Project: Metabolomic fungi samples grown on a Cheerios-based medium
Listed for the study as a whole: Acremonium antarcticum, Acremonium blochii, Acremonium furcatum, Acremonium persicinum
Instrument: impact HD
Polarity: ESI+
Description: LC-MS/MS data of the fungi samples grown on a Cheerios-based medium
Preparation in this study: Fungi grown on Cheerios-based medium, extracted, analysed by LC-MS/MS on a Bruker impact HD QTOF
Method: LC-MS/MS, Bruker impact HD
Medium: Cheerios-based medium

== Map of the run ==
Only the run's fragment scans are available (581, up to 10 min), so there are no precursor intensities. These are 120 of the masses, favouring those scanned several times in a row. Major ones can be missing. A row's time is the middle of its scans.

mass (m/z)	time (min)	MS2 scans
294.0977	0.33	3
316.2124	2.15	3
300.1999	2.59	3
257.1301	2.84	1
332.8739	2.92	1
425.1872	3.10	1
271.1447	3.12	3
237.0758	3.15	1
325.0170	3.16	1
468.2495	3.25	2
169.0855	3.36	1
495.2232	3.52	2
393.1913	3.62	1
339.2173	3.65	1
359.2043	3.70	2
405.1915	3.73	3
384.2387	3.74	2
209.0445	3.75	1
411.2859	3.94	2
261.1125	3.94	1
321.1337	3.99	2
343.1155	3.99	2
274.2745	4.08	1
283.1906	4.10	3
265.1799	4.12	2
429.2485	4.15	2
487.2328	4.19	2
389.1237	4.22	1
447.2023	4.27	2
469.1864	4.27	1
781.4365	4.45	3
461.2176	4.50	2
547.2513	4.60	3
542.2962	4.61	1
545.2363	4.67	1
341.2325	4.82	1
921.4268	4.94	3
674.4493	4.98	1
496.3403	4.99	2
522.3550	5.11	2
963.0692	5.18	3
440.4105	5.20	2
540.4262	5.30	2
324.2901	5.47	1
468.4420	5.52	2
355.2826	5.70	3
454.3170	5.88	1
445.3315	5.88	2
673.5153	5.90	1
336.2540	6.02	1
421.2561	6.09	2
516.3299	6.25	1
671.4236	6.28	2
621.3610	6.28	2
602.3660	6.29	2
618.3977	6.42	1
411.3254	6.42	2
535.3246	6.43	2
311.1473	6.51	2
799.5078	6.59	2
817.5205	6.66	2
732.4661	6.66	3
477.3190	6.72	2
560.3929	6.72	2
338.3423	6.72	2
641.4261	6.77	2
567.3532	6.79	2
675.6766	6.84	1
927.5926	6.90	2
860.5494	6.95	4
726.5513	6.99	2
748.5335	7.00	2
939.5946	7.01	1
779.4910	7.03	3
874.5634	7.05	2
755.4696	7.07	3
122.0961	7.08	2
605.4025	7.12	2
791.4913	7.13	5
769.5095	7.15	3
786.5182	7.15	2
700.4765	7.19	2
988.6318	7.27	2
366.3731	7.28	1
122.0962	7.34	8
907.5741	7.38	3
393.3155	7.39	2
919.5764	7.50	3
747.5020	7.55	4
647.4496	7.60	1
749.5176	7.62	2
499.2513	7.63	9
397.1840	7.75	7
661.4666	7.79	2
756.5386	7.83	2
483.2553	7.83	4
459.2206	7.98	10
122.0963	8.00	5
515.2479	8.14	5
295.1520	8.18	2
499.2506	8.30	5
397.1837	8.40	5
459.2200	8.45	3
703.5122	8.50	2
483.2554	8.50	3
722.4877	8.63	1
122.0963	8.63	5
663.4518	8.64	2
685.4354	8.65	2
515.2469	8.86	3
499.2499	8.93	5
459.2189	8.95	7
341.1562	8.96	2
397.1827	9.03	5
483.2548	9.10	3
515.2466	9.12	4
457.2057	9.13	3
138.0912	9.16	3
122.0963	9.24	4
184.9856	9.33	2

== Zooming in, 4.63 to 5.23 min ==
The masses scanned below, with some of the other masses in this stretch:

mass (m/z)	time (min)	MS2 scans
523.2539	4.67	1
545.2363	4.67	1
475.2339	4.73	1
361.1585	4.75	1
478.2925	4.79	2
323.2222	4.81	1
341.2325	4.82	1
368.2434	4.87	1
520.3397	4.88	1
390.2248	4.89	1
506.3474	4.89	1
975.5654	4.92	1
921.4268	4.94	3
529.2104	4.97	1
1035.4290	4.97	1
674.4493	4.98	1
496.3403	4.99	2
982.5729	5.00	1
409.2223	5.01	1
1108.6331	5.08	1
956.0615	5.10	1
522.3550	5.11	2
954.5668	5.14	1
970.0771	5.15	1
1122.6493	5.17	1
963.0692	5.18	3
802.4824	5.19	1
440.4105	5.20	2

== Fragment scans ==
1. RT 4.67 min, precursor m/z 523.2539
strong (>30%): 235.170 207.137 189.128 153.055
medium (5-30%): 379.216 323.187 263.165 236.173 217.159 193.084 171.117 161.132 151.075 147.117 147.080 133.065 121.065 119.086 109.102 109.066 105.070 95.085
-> The ion is C27H39O10+.

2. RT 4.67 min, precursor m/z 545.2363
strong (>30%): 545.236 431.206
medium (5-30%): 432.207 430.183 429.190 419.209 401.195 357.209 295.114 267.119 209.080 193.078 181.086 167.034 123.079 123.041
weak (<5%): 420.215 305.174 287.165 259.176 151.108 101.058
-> The ion is C27H38NaO10+. Another ion of the same compound would help confirm this.

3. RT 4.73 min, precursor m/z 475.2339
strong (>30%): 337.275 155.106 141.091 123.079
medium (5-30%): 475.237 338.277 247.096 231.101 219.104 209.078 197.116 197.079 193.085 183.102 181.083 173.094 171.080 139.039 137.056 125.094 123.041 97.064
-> Best ion formula, uncertain: C26H35O8+. This scan alone may not settle the call.

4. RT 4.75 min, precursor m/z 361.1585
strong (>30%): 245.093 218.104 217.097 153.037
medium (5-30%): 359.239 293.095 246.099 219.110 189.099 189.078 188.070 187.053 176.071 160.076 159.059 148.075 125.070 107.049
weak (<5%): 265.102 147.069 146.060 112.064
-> Peaks explained: 245.093 C13H13N2O3+, 217.097 C12H13N2O2+, 153.037 C8H9OS+. Neutral formula C19H24N2O3S ([M+H]+); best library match Fusaperazine E, SMILES CSC1C(=O)N(C)C(=Cc2ccc(OCC=C(C)C)cc2)C(=O)N1C. No standard was run, so an isomer is possible.

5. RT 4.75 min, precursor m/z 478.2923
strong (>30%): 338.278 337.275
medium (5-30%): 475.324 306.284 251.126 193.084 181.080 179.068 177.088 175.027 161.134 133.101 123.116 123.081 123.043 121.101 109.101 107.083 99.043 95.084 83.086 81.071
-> Fragment formulas: 337.275 C21H37O3+, 133.101 C10H13+, 99.043 C5H7O2+, 81.071 C6H9+. lysophosphatidylethanolamine; LPE 18:2; C23H44NO7P; [M+H]+.

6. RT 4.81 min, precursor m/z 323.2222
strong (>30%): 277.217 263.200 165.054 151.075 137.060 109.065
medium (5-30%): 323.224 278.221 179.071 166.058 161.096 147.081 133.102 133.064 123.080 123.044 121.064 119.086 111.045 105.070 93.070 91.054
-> Fragment formulas: 277.217 C18H29O2+, 263.200 C17H27O2+, 165.054 C9H9O3+, 151.075 C9H11O2+. The ion is C19H31O4+.

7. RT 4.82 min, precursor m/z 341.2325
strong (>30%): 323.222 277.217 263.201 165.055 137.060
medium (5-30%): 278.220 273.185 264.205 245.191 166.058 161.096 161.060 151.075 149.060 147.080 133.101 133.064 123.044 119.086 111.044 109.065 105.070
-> Fragment formulas: 323.222 C19H31O4+, 277.217 C18H29O2+, 263.201 C17H27O2+, 165.055 C9H9O3+, 151.075 C9H11O2+, 109.065 C7H9O+. Likely formula C19H32O5 ([M+H]+, ion C19H33O5+).
Possible structures for C19H32O5 [M+H]+ (probability):
3-(2-hydroxy-5-oxo-2H-furan-3-yl)pentadecanoic acid, CCCCCCCCCCCCC(CC(=O)O)C1=CC(=O)OC1O: 9%
CCCCCCCCCCCC(CC1=CC(=O)OC1O)C(=O)OC: 8%
something else: 83%

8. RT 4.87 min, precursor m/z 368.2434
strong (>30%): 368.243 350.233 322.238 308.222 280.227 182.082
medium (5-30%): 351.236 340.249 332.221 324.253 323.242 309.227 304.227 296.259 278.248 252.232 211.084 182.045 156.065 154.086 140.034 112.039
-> Assigned product ions: 350.233 C20H32NO4+, 322.238 C19H32NO3+, 308.222 C18H30NO3+. The ion is C20H34NO5+.

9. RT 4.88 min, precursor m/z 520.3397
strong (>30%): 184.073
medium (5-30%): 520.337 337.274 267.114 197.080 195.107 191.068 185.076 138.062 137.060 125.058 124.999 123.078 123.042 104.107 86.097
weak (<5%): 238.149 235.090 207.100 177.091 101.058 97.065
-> Peaks explained: 184.073 C5H15NO4P+, 104.107 C5H14NO+. [M+H]+ of LPC 18:2, C26H50NO7P (rule-based lipid annotation). Double-bond position and branching are not determined.

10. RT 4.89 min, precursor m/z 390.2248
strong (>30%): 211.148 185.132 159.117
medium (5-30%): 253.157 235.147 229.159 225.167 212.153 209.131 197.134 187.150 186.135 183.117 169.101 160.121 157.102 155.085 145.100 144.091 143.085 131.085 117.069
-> Likely formula C20H33NO5 ([M+Na]+, ion C20H33NNaO5+). Another ion of the same compound would help confirm this.

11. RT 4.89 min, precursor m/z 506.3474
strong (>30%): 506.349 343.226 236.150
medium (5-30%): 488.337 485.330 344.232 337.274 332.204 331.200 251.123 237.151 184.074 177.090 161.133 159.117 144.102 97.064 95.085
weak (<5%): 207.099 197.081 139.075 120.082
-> Lipid: LDGTS 19:5 (C29H47NO6, [M+H]+).

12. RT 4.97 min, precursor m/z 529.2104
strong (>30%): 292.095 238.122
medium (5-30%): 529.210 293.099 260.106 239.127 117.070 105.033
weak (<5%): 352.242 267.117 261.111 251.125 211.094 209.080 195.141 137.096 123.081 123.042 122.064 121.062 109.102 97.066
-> Assigned product ions: 292.095 C16H15NNaO3+, 260.106 C18H14NO+, 238.122 C16H16NO+, 117.070 C9H9+. C32H30N2O4, [M+Na]+: Asperphenamate or an isomer (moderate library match). O=C(NC(COC(=O)C(Cc1ccccc1)NC(=O)c1ccccc1)Cc1ccccc1)c1ccccc1

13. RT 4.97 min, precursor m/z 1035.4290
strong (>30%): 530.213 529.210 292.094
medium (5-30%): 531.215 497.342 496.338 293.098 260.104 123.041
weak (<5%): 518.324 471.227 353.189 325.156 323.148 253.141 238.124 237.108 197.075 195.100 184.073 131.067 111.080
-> Elutes with scan 12, and together they fit one molecule, C32H30N2O4, as [M+Na]+ there and [2M+Na]+ here. So this ion is probably C64H60N4NaO8+.

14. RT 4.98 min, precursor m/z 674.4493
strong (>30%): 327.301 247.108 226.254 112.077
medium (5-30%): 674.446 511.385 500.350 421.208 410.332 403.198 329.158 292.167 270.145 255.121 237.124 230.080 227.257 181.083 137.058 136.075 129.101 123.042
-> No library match. No confident formula.

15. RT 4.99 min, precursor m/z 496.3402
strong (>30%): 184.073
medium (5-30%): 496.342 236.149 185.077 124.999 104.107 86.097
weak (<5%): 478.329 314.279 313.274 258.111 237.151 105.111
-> Assigned ions: 184.073 C5H15NO4P+, 124.999 C2H6O4P+, 104.107 C5H14NO+. lysophosphatidylcholine; LPC 16:0; C24H50NO7P; [M+H]+. Branching and the place of the chain on the backbone are not determined.

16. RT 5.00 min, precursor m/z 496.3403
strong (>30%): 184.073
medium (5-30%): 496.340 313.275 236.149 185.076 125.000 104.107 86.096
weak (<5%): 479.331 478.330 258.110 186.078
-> Assigned product ions: 184.073 C5H15NO4P+, 125.000 C2H6O4P+, 104.107 C5H14NO+, 86.096 C5H12N+. lysophosphatidylcholine; LPC 16:0; C24H50NO7P; [M+H]+. Branching and the place of the chain on the backbone are not determined.

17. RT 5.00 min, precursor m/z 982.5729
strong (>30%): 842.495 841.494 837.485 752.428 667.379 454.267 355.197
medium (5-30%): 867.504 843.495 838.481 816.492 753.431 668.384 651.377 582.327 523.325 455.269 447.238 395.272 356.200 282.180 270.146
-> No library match. No confident formula.

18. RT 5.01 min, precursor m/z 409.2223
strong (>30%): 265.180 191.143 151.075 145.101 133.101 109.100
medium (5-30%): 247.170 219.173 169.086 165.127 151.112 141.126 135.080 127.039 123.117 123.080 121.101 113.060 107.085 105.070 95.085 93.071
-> Peaks explained: 265.180 C16H25O3+, 151.075 C9H11O2+, 133.101 C10H13+, 109.100 C8H13+. Best ion formula, uncertain: C22H33O7+.

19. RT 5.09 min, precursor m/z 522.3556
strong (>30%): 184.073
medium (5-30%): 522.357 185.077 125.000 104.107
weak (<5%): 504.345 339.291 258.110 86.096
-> Fragment formulas: 184.073 C5H15NO4P+, 104.107 C5H14NO+. Fragments are those of a lysophosphatidylcholine. Mass fits LPC 18:1, C26H52NO7P, as [M+H]+.

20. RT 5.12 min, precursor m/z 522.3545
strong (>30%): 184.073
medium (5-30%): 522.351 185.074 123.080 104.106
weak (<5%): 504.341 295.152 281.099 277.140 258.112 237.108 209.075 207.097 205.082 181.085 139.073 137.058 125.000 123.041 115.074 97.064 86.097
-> Fragment formulas: 184.073 C5H15NO4P+, 123.080 C8H11O+, 104.106 C5H14NO+, 86.097 C5H12N+. Level 3: LPC 18:1 | C26H52NO7P | [M+H]+.

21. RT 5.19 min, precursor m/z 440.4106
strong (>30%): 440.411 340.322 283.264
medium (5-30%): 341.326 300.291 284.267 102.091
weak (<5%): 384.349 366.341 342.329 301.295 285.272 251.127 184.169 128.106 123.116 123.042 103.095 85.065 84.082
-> Assigned product ions: 340.322 C21H42NO2+, 283.264 C18H35O2+, 102.091 C5H12NO+, 85.065 C5H9O+. Likely formula C27H53NO3 ([M+H]+, ion C27H54NO3+).
Possible structures for C27H53NO3 [M+H]+ (probability):
CCCCCCCCCCCCCCCC(=O)OCCN1C(C)(C)CC(O)CC1(C)C (in silico): 20%
something else: 80%

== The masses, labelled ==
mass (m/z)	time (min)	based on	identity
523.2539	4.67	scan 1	C27H39O10+
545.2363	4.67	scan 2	probably C27H38NaO10+
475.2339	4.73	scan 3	tentatively C26H35O8+
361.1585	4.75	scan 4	putatively Fusaperazine E, C19H24N2O3S [M+H]+
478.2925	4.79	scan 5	LPE 18:2, C23H44NO7P [M+H]+
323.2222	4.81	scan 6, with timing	probably [M+H-H2O]+ of the molecule that gives 341.2325 (C19H32O5)
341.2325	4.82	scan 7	probably C19H32O5 [M+H]+
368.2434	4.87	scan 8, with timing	probably [M+H]+ of the molecule that gives 390.2248 (C20H33NO5)
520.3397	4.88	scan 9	LPC 18:2, C26H50NO7P [M+H]+
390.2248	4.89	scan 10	probably C20H33NO5 [M+Na]+
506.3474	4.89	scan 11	LDGTS 19:5, C29H47NO6 [M+H]+
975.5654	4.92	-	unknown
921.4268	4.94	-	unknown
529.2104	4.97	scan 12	tentatively Asperphenamate or an isomer, C32H30N2O4 [M+Na]+
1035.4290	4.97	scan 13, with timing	probably [2M+Na]+ of the molecule that gives 529.2104 (tentatively Asperphenamate or an isomer)
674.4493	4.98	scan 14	unknown
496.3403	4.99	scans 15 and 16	LPC 16:0, C24H50NO7P [M+H]+
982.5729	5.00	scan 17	unknown
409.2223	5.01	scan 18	tentatively C22H33O7+
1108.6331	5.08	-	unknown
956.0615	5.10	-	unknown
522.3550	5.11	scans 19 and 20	LPC 18:1, C26H52NO7P [M+H]+
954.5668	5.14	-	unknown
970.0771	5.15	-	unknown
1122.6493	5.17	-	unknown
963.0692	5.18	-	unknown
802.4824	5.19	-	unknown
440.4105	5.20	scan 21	probably C27H53NO3 [M+H]+

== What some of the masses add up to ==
- At 4.82 min, 2 masses probably come from one molecule, C19H32O5: 341.2325 [M+H]+ and 323.2222 [M+H-H2O]+.
- At 4.89 min, 2 masses probably come from one molecule, C20H33NO5: 390.2248 [M+Na]+ and 368.2434 [M+H]+.
- At 4.97 min, 2 masses probably come from one molecule, tentatively Asperphenamate or an isomer (C32H30N2O4): 529.2104 [M+Na]+ and 1035.4290 [2M+Na]+.